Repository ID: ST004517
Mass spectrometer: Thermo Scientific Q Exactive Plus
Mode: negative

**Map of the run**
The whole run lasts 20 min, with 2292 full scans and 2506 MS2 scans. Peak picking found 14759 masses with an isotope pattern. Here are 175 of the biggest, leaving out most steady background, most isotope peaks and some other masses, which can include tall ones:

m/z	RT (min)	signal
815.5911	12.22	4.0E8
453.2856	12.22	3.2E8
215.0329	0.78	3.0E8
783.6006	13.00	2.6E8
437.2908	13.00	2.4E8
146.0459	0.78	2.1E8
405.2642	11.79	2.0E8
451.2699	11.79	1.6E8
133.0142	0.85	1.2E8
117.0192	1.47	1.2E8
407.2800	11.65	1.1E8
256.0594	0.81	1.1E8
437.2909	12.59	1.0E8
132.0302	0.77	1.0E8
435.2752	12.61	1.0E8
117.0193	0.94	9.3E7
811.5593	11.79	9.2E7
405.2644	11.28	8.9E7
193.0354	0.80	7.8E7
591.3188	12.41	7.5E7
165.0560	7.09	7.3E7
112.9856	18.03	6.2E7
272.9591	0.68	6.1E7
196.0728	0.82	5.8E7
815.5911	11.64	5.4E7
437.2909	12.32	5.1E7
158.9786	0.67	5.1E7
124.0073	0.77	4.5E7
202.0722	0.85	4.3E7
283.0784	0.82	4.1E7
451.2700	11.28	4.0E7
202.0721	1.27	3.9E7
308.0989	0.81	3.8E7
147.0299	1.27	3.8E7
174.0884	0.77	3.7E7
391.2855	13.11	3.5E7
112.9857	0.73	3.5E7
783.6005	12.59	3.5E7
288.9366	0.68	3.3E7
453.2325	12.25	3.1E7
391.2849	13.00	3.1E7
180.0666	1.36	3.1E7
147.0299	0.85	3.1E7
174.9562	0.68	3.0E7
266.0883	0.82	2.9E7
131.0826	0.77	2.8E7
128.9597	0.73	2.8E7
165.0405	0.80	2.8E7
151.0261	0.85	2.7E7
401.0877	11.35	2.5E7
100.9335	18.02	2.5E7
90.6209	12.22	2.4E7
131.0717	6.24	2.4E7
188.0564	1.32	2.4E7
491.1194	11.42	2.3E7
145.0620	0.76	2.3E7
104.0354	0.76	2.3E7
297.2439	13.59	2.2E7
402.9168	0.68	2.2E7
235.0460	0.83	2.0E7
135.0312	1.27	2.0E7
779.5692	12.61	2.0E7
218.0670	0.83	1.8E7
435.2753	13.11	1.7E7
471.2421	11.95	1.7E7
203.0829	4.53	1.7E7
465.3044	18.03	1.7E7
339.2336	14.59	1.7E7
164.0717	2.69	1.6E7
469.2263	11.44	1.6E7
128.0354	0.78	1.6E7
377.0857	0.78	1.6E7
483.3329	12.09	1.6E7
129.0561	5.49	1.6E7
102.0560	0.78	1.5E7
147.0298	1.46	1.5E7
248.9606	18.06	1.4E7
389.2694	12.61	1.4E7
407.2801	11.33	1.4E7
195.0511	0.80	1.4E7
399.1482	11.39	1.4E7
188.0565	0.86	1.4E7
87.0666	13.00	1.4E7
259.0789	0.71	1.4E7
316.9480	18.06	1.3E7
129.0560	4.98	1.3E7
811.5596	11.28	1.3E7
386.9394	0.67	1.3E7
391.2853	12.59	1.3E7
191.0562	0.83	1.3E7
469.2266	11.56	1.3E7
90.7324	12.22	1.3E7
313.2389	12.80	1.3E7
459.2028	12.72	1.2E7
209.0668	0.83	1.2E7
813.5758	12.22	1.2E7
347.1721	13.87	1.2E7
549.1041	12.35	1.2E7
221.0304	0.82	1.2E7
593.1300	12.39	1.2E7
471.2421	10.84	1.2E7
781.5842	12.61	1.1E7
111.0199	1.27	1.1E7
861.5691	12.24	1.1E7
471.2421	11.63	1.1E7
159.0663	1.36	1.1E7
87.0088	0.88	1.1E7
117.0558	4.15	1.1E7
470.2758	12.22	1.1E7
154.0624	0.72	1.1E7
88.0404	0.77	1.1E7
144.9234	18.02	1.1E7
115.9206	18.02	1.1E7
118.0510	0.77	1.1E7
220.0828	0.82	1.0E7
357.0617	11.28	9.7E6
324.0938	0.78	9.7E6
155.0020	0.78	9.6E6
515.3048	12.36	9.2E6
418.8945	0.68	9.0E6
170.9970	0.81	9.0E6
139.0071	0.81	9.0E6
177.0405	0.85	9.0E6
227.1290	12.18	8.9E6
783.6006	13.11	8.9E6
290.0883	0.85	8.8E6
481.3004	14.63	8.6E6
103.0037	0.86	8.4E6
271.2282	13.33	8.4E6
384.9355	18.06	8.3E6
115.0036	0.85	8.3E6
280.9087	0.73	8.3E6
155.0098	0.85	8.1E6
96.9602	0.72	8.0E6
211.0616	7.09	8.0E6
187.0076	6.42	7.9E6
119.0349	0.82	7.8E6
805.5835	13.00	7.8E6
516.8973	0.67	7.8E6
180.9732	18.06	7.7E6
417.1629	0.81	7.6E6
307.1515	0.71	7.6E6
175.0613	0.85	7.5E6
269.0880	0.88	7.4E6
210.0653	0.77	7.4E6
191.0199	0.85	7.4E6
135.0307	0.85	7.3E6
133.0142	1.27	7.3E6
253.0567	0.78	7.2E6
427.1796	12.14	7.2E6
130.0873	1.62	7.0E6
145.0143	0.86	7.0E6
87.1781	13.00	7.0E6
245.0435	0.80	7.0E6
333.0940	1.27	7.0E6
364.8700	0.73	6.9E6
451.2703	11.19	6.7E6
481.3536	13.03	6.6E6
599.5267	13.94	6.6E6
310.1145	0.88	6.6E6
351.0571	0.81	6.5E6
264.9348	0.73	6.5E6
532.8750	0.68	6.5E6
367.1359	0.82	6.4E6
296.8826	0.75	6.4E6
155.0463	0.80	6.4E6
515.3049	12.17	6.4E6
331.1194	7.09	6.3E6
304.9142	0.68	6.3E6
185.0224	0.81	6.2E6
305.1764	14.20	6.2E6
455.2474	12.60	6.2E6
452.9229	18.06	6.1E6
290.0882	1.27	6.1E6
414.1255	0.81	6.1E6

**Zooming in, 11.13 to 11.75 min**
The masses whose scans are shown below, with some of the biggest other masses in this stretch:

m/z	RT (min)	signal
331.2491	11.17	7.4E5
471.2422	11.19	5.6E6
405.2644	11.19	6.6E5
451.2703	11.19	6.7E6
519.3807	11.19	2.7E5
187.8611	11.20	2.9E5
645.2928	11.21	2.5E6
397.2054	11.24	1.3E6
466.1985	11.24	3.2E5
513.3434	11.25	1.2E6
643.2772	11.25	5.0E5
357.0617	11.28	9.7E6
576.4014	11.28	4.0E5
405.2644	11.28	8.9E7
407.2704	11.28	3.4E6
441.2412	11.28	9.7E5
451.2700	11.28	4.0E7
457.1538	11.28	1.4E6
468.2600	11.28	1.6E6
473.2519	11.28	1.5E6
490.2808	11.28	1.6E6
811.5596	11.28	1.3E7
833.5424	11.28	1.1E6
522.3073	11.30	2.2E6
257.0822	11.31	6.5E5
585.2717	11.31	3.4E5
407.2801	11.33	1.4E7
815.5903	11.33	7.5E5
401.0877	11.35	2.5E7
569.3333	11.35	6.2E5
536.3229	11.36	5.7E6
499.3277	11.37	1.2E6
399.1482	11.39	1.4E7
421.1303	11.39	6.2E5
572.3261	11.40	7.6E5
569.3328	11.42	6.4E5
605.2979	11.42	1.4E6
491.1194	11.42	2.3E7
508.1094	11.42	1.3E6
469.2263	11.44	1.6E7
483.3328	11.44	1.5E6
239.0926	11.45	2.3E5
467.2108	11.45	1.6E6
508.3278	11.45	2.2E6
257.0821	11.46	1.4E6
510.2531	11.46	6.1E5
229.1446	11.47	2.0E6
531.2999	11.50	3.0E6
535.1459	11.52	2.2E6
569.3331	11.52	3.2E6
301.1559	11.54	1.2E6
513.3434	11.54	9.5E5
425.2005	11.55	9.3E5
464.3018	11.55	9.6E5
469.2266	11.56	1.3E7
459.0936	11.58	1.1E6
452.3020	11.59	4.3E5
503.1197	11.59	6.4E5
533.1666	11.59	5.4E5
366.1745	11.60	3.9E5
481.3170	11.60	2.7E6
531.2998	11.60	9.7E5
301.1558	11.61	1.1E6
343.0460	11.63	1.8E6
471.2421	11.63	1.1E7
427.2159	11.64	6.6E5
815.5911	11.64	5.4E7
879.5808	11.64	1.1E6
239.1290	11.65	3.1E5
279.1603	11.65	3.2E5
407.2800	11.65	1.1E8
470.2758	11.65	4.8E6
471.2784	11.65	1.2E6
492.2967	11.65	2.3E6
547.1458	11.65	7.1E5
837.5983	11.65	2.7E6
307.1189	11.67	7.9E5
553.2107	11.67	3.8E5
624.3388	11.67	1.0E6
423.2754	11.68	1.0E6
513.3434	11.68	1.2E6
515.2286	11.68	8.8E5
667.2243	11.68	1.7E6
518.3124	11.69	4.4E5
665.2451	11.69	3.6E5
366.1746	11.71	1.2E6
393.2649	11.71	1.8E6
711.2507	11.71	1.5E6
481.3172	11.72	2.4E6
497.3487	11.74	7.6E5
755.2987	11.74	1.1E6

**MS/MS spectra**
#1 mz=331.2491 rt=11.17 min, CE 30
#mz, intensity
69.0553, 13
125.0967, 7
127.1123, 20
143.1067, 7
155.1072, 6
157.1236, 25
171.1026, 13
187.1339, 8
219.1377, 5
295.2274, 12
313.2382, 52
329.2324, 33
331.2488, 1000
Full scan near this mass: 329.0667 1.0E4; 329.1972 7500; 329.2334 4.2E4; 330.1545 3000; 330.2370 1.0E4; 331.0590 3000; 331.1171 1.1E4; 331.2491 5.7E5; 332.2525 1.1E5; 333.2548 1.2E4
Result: Likely formula C18H36O5 ([M-H]-, ion C18H35O5-).

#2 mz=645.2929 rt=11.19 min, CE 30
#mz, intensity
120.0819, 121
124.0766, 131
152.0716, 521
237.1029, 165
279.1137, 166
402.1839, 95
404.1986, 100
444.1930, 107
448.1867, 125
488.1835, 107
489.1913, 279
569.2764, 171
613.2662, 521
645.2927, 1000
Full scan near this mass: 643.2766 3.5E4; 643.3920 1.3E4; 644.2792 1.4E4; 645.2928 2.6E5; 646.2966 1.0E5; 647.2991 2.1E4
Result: Tentative composition C35H41N4O8-. Another ion of the same compound would help confirm this.

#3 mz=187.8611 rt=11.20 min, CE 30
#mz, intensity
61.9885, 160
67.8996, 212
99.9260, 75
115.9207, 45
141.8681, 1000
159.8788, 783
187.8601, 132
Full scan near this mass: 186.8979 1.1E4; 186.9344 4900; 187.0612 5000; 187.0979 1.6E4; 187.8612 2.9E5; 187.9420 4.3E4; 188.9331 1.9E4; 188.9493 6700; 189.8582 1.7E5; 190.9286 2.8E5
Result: Reads as inorganic or metal-containing ion.

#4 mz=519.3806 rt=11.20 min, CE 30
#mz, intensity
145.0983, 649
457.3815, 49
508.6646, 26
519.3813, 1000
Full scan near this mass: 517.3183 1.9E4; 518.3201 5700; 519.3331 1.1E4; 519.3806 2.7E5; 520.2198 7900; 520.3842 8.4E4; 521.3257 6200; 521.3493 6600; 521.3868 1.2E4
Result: Likely formula C30H52N2O5 ([M-H]-, ion C30H51N2O5-).
Candidates for C30H52N2O5 [M-H]-, with the chance of each: CC(CCC(=O)NCCCCC(N)C(=O)O)C1CCC2C3CCC4CC(O)CCC4(C)C3CC(O)C12C: 11%; Lys-CDCA, CC(CCC(=O)NC(CCCCN)C(=O)O)C1CCC2C3C(O)CC4CC(O)CCC4(C)C3CCC12C: 9%; Lys-HDCA, CC(CCC(=O)NC(CCCCN)C(=O)O)C1CCC2C3CC(O)C4CC(O)CCC4(C)C3CCC12C (in silico): 5%; Lys-DCA, CC(CCC(=O)NC(CCCCN)C(=O)O)C1CCC2C3CCC4CC(O)CCC4(C)C3CC(O)C12C: 5%; not listed: 70%

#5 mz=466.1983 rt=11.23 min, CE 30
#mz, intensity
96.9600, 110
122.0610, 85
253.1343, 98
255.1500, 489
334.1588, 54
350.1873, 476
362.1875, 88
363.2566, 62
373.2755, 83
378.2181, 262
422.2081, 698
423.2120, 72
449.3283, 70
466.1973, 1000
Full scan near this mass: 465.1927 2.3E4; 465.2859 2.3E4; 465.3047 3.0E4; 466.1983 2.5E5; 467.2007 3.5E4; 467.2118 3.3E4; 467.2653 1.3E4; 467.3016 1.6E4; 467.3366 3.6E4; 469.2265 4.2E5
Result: Likely formula C25H29N3O6 ([M-H]-, ion C25H28N3O6-).

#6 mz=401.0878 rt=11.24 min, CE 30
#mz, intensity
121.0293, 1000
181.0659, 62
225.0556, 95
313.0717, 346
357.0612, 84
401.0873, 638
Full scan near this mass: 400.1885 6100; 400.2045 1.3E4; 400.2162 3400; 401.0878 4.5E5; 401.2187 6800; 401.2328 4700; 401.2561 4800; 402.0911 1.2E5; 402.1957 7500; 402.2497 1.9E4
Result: Assigned ions: 313.0717 C17H13O6-, 225.0556 C14H9O3-, 121.0293 C7H5O2-. Tentative composition C20H17O9-.
Candidates for C20H18O9 [M-H]-, with the chance of each: O=C(O)c1ccc(C(=O)OCCOC(=O)c2ccc(C(=O)OCCO)cc2)cc1: 34%; O=C(O)c1ccc(C(=O)OCCOCCOC(=O)c2ccc(C(=O)O)cc2)cc1: 8%; not listed: 58%

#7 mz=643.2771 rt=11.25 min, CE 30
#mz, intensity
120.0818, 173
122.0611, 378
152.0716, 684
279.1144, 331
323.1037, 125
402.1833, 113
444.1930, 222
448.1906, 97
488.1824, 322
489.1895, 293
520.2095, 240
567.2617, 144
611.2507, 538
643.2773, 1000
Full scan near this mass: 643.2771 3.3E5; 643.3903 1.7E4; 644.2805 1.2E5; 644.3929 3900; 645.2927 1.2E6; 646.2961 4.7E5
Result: Likely formula C35H40N4O8 ([M-H]-, ion C35H39N4O8-).
Candidates for C35H40N4O8 [M-H]-, with the chance of each: C=CC1=C(C)C(Cc2[nH]c(C3c4[nH]c(Cc5[nH]c(C=O)c(C)c5CCO)c(C)c4C(=O)C3C(=O)OC)c(CCC(=O)O)c2C)NC1=O: 29%; not listed: 71%

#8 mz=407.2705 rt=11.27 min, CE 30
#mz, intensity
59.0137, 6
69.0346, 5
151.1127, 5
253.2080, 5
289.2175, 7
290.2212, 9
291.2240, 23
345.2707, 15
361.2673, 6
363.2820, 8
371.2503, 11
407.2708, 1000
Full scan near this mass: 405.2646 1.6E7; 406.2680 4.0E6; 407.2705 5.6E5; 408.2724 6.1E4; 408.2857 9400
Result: Tentative formulas, best first: C24H40O3P-, score 0.19. Mass differences fit 2 H2O to 371.2503.

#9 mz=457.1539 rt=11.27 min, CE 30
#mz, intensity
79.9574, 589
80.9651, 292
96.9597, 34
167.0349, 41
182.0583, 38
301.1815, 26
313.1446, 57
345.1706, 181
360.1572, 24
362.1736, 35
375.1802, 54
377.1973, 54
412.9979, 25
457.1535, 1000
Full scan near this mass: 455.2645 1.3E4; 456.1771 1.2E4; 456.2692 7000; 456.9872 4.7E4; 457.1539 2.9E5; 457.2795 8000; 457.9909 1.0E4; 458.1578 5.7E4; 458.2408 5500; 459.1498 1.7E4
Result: Tentative formulas, best first: C21H29O9S-, score 0.49.

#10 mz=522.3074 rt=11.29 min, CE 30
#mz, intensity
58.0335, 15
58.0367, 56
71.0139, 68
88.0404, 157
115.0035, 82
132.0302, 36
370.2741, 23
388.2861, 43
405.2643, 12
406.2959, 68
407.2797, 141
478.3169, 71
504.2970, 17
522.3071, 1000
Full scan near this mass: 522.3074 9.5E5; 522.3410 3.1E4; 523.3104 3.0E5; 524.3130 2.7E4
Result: Fragments: 407.2797 C24H39O5-, 115.0035 C4H3O4-, 88.0404 C3H6NO2-. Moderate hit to Asp-CA, CC(CCC(=O)NC(CC(=O)O)C(=O)O)C1CCC2C3C(O)CC4CC(O)CCC4(C)C3CC(O)C12C; C28H45NO8 as [M-H]-. The formula is firmer than the structure. The spectrum does not separate it from Asp-bMCA (CC(CCC(=O)NC(CC(=O)O)C(=O)O)C1CCC2C3C(O)C(O)C4CC(O)CCC4(C)C3CCC12C).

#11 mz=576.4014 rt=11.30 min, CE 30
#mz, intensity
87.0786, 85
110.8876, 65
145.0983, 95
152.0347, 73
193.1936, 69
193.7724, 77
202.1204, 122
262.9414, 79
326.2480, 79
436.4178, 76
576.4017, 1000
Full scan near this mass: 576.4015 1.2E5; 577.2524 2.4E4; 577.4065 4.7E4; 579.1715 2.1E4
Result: Tentative composition C32H54N3O6-.

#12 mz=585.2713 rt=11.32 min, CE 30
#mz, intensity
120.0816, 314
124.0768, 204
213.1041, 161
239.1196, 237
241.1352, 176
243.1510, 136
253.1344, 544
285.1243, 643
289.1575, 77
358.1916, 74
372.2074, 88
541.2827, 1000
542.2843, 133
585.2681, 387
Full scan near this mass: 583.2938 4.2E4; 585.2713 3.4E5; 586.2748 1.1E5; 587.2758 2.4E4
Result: Likely formula C33H38N4O6 ([M-H]-, ion C33H37N4O6-).

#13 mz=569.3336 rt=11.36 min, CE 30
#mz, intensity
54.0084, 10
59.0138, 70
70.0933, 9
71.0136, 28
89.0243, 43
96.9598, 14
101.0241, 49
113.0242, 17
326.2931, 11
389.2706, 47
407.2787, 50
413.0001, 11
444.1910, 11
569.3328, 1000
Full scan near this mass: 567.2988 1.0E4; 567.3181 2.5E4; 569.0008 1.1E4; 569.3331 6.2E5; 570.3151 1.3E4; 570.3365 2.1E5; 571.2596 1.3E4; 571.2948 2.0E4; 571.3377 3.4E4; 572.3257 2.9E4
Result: Fragments: 407.2787 C24H39O5-, 389.2706 C24H37O4-, 101.0241 C4H5O3-, 89.0243 C3H5O3-, 71.0136 C3H3O2-, 59.0138 C2H3O2-. Composition C30H49O10-; not identified further.

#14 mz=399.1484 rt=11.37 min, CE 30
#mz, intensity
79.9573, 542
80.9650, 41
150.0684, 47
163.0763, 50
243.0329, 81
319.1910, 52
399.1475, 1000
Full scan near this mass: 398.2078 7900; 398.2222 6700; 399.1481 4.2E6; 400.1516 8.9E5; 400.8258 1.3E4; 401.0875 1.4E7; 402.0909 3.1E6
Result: Fragment formulas: 319.1910 C19H27O4-, 243.0329 C10H11O5S-, 163.0763 C10H11O2-, 80.9650 HO3S-. Likely formula C19H28O7S ([M-H]-, ion C19H27O7S-).
Candidates for C19H28O7S [M-H]-, with the chance of each: Cc1c(C)c2c(c(C)c1OS(=O)(=O)O)CCC(C)(CCCC(C)C(=O)O)O2 (in silico): 23%; not listed: 77%

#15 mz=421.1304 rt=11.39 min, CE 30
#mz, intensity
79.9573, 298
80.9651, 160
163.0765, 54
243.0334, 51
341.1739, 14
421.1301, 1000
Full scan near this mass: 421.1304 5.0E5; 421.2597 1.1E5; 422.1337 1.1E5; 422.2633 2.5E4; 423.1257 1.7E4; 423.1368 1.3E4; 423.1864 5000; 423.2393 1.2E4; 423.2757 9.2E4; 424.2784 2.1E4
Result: Comes out with scan 14, and together they fit one molecule, C19H28O7S, as [M-H]- there and [M+Na-2H]- here. The ion is then C19H26NaO7S-.

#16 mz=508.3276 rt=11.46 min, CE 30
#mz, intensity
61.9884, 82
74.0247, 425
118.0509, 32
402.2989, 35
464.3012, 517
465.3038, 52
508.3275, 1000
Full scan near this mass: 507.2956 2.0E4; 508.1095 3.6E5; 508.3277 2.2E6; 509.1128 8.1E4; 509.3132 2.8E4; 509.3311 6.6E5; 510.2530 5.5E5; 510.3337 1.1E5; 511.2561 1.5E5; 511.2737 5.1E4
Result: [M-H]- of C28H47NO7. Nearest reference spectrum Thr-CA, CC(O)C(NC(=O)CCC(C)C1CCC2C3C(O)CC4CC(O)CCC4(C)C3CC(O)C12C)C(=O)O; the fit is partial, so an isomer is as likely.

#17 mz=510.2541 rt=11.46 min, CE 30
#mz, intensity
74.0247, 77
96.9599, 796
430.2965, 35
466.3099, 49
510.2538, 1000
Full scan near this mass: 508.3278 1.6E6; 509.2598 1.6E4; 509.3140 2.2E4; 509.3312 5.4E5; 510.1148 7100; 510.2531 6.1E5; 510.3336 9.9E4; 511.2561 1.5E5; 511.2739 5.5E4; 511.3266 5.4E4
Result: Likely formula C26H41NO7S ([M-H]-, ion C26H40NO7S-). Class: Steroids and steroid derivatives.
Candidates for C26H41NO7S [M-H]-, with the chance of each: CC(CCC(=O)NCC(=O)O)C1CCC2C3CC=C4CC(OS(=O)(=O)O)CCC4(C)C3CCC12C: 49%; not listed: 51%

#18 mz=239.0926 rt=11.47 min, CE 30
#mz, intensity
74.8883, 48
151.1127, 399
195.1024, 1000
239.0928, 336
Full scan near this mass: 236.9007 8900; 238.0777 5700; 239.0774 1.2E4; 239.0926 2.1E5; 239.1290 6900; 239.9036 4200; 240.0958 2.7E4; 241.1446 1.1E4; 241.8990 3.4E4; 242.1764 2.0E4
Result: Peaks explained: 195.1024 C11H15O3-, 151.1127 C10H15O-. Tentatively CMPF, CCCc1oc(CCC(=O)O)c(C(=O)O)c1C or a related isomer (C12H16O5, [M-H]-).
Candidates for C12H16O5 [M-H]-, with the chance of each: CMPF, CCCc1oc(CCC(=O)O)c(C(=O)O)c1C: 48%; 5-(2-carboxyethyl)-3-methyl-4-propylfuran-2-carboxylic acid, CCCc1c(CCC(=O)O)oc(C(=O)O)c1C: 11%; 3,4-dimethyl-5-carboxyethyl-2-furanpropanoic acid, Cc1c(CCC(=O)O)oc(CCC(=O)O)c1C: 4%; not listed: 37%

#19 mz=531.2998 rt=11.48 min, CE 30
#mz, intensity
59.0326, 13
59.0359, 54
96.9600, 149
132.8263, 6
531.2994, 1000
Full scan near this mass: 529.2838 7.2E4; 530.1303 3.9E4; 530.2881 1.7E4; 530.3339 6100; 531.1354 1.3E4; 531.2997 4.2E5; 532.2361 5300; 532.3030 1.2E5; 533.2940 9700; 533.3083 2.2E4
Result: Likely formula C27H48O8S ([M-H]-, ion C27H47O8S-).
Candidates for C27H48O8S [M-H]-, with the chance of each: CC(C)C(O)CCC(C)C1CC(OS(=O)(=O)O)C2C3CC(O)C4(O)CC(O)CCC4(C)C3CCC12C: 15%; 5b-Cyprinol sulfate, CC(CCCC(CO)COS(=O)(=O)O)C1CCC2C3C(O)CC4CC(O)CCC4(C)C3CC(O)C12C: 9%; CC(C)CCCC(C)C1C(OS(=O)(=O)O)C(O)C2C3CC(O)C4(O)CC(O)CCC4(C)C3CCC21C: 7%; CC(CCCC(C)C1CC(O)C2C3CC(O)C4(O)CC(O)CCC4(C)C3CCC12C)COS(=O)(=O)O: 4%; CC(CO)CCCC(C)C1CC(OS(=O)(=O)O)C2C3CC(O)C4(O)CC(O)CCC4(C)C3CCC12C: 4%; not listed: 61%

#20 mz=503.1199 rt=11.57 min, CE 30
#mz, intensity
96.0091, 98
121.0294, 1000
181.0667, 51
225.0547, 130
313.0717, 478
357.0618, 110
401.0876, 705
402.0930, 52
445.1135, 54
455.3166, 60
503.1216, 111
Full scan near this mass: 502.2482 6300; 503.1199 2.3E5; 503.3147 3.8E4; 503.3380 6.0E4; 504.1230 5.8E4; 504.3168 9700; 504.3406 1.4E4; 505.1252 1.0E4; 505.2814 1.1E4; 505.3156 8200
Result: Assigned product ions: 401.0876 C20H17O9-, 121.0294 C7H5O2-. Composition C24H23O12-; not identified further.

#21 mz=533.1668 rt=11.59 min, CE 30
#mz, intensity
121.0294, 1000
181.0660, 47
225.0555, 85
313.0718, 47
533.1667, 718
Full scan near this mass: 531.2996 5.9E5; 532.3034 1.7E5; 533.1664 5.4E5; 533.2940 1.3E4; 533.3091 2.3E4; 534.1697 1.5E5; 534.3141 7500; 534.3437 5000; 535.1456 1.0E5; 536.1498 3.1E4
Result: Composition C26H29O12-; not identified further.

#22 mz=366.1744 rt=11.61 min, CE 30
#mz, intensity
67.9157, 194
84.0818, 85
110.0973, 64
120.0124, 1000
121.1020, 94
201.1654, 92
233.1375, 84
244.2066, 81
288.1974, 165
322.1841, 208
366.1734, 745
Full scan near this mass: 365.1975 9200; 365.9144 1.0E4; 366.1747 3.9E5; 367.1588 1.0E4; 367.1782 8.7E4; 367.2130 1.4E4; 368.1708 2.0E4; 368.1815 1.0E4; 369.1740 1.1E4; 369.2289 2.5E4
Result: Likely formula C19H29NO4S ([M-H]-, ion C19H28NO4S-).

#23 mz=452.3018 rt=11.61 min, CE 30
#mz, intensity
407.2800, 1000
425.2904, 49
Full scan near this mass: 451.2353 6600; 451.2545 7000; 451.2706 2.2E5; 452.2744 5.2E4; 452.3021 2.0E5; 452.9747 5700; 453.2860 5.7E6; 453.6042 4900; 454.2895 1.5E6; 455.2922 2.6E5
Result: Fragments: 425.2904 C24H41O6-, 407.2800 C24H39O5-. Ion C25H42NO6-; neutral C25H43NO6, RDBE 5; structure open.

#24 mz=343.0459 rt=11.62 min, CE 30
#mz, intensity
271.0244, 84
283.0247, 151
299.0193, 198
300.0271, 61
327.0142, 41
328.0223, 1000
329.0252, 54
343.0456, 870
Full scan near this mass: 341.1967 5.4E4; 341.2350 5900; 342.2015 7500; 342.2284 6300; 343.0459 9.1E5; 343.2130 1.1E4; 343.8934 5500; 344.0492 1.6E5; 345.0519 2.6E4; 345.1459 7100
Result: Level 3: related to the [M-H]- ion of 3-O-methylquercetin, COc1c(-c2ccc(O)c(O)c2)oc2cc(O)cc(O)c2c1=O, with +CO (+27.9949 Da). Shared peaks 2, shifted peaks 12. That gives C17H12O8 ([M-H]-). Treat the relationship as a lead only.

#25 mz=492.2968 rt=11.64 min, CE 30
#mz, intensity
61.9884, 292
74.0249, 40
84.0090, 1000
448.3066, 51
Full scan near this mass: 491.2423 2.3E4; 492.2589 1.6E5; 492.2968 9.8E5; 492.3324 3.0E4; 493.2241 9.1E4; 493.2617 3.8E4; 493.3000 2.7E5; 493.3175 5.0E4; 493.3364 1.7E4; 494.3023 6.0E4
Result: Fragment formulas: 448.3066 C26H42NO5-, 84.0090 C3H2NO2-, 74.0249 C2H4NO2-. Formula only (level 4): ion C27H42NO7-; adduct uncertain.

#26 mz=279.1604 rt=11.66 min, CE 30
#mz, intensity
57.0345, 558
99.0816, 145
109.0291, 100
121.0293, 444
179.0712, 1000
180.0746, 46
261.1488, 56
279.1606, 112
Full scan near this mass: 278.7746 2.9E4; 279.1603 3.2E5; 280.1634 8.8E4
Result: Fragments: 261.1488 C16H21O3-, 179.0712 C10H11O3-, 121.0293 C7H5O2-, 109.0291 C6H5O2-, 99.0816 C6H11O-, 57.0345 C3H5O-. Composition C16H23O4-; not identified further.

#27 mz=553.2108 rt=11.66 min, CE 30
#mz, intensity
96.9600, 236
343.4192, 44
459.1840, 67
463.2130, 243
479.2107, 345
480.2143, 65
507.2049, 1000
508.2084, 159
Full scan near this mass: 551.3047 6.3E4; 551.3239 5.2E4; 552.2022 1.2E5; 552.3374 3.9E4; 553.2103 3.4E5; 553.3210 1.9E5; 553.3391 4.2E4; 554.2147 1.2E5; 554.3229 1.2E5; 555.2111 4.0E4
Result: Mass differences fit CH2O2 to 507.2049, C2H2O3 to 479.2107.

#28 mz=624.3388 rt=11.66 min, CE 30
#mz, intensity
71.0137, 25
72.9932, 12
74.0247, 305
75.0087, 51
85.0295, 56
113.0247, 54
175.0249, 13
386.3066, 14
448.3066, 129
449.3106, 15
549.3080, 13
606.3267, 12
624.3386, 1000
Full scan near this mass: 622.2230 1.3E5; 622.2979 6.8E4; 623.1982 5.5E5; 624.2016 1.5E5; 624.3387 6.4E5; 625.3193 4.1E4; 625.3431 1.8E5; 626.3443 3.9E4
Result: Likely formula C32H51NO11 ([M-H]-, ion C32H50NO11-).
Candidates for C32H51NO11 [M-H]-, with the chance of each: Glycochenodeoxycholic acid 3-glucuronide, CC(CCC(=O)NCC(=O)O)C1CCC2C3C(O)CC4CC(OC5OC(C(=O)O)C(O)C(O)C5O)CCC4(C)C3CCC12C: 18%; CC(CCC(=O)NCC(=O)O)C1CCC2C3CCC4CC(OC5OC(C(=O)O)C(O)C(O)C5O)CCC4(C)C3CC(O)C12C (in silico): 4%; not listed: 78%

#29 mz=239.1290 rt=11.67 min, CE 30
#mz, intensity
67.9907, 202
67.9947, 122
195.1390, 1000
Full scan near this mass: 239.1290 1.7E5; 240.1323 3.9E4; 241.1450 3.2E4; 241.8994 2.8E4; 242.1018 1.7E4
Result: Likely formula C13H20O4 ([M-H]-, ion C13H19O4-).

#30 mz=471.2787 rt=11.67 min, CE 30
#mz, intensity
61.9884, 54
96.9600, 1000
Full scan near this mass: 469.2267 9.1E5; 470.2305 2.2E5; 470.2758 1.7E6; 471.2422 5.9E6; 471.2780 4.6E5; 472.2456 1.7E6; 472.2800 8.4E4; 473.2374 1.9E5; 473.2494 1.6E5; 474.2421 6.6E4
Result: Tentatively CCC1C(O)C2C3CCC(C(C)CCOS(=O)(=O)O)C3(C)CCC2C2(C)CCC(O)CC12 or a related isomer (C25H44O6S, [M-H]-). The spectrum may be mixed.
Candidates for C25H44O6S [M-H]-, with the chance of each: CCC1C(O)C2C3CCC(C(C)CCOS(=O)(=O)O)C3(C)CCC2C2(C)CCC(O)CC12: 24%; not listed: 76%

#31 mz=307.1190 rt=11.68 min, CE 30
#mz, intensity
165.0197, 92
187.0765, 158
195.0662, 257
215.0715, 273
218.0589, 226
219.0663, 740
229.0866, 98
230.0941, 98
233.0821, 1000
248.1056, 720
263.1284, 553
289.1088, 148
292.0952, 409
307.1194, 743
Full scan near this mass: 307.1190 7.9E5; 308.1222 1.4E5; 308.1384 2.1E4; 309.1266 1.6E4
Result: Composition C16H19O6-; not identified further.

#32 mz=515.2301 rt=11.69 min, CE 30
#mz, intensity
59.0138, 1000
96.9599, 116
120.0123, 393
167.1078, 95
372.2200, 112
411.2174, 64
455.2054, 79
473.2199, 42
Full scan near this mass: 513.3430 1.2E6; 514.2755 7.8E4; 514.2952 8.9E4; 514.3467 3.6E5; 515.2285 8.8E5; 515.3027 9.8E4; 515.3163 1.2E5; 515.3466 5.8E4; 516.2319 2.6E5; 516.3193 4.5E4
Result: Composition C28H35O9-; not identified further.

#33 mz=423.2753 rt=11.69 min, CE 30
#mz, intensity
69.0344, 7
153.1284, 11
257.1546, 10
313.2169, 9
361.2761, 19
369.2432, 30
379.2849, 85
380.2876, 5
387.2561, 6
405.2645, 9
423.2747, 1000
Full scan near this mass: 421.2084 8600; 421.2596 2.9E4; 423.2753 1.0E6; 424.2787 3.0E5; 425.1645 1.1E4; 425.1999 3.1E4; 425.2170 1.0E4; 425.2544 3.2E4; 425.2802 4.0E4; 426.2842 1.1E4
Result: Composition C24H39O6-; not identified further.

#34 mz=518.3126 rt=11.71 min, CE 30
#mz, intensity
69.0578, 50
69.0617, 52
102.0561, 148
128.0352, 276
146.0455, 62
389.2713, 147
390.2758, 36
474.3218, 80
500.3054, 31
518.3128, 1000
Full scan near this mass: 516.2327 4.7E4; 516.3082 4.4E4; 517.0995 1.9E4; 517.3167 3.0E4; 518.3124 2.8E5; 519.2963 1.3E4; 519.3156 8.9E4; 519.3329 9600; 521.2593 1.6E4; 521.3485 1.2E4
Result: Fragment formulas: 474.3218 C28H44NO5-, 389.2713 C24H37O4-, 146.0455 C5H8NO4-, 128.0352 C5H6NO3-, 102.0561 C4H8NO2-. Composition C29H44NO7-; not identified further. Class: Steroids and steroid derivatives.

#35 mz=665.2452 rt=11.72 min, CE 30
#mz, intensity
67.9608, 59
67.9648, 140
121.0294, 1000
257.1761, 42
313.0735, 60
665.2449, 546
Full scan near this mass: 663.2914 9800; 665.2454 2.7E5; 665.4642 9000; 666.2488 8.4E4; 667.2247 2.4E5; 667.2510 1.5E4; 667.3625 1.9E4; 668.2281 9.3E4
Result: Tentative composition C32H41O15-.

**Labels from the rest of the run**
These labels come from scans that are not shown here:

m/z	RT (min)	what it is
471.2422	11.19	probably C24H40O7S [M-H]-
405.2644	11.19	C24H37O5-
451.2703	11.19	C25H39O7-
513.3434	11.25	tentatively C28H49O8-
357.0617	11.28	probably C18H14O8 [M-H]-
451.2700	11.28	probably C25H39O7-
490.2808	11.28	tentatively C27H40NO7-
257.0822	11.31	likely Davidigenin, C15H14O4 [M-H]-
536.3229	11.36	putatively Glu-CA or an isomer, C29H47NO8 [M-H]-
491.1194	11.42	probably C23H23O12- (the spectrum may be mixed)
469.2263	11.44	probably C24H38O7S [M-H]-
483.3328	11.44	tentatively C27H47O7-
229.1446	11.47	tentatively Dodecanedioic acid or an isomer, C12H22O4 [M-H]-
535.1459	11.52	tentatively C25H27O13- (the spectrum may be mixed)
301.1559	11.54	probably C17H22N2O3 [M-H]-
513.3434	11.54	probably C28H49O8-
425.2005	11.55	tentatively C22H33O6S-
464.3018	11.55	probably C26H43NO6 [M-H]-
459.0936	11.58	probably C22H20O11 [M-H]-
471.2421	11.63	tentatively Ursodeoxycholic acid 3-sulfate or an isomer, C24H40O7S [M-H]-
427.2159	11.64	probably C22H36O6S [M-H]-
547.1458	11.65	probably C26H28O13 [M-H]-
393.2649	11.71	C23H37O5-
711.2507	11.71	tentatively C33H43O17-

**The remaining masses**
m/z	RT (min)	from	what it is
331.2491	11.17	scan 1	probably C18H36O5 [M-H]-
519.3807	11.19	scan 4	probably C30H52N2O5 [M-H]-
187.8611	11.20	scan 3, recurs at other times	probably an inorganic or metal-containing ion (perhaps background, or a peak's tail)
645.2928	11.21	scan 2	tentatively C35H41N4O8-
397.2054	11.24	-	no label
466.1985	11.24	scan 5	probably C25H29N3O6 [M-H]-
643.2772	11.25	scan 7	probably C35H40N4O8 [M-H]-
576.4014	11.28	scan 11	tentatively C32H54N3O6-
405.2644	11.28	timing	probably [M-H]- of the molecule that gives 451.2700 (C24H38O5)
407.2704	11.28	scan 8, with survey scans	probably an isotope peak of 405.2644
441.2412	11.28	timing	probably [M+Cl]- of the molecule that gives 451.2700 (C24H38O5)
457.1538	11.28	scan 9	no label
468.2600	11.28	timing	probably [M+NO3]- of the molecule that gives 451.2700 (C24H38O5)
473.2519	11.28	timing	probably [M-H+HCOONa]- of the molecule that gives 451.2700 (C24H38O5)
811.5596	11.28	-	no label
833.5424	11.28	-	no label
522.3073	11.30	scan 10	tentatively Asp-CA or an isomer, C28H45NO8 [M-H]-
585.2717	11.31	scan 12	probably C33H38N4O6 [M-H]-
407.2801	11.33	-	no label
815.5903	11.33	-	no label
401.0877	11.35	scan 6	tentatively C20H17O9-
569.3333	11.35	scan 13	C30H49O10-
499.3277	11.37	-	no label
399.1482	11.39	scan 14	probably C19H28O7S [M-H]-
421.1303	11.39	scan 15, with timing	probably [M+Na-2H]- of the molecule that gives 399.1482 (C19H28O7S)
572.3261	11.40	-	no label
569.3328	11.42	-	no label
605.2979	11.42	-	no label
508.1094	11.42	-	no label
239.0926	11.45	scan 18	tentatively CMPF or an isomer, C12H16O5 [M-H]-
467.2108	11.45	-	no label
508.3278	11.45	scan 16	tentatively Thr-CA or an isomer, C28H47NO7 [M-H]-
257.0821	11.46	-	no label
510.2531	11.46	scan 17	probably C26H41NO7S [M-H]-
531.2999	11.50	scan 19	probably C27H48O8S [M-H]-
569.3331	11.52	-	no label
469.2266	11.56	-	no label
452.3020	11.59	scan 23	C25H42NO6-
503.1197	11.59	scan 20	C24H23O12-
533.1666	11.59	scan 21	C26H29O12-
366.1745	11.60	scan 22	probably C19H29NO4S [M-H]-
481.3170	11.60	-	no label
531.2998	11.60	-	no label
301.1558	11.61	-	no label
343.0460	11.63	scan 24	probably C17H12O8 [M-H]-
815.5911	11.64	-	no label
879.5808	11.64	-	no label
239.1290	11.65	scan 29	probably C13H20O4 [M-H]-
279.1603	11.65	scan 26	C16H23O4-
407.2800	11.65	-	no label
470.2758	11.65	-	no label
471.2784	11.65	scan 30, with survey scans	probably an isotope peak of 470.2758, and not the ion that its scan alone suggests
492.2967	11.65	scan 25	C27H42NO7-
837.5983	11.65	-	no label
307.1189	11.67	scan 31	C16H19O6-
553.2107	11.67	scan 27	no label
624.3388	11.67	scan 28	probably C32H51NO11 [M-H]-
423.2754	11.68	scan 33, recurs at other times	C24H39O6- (perhaps background, or a peak's tail)
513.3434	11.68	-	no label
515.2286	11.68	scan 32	C28H35O9-
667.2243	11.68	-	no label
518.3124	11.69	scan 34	C29H44NO7-
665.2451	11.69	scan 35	tentatively C32H41O15-
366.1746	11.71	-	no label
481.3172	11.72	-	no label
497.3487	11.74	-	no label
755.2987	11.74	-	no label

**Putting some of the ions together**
- At 11.28 min, 5 masses probably come from one molecule, C24H38O5: 451.2700 [M+HCOO]-, 405.2644 [M-H]-, 441.2412 [M+Cl]-, 468.2600 [M+NO3]- and 473.2519 [M-H+HCOONa]-.
- At 11.39 min, 2 masses probably come from one molecule, C19H28O7S: 399.1482 [M-H]- and 421.1303 [M+Na-2H]-.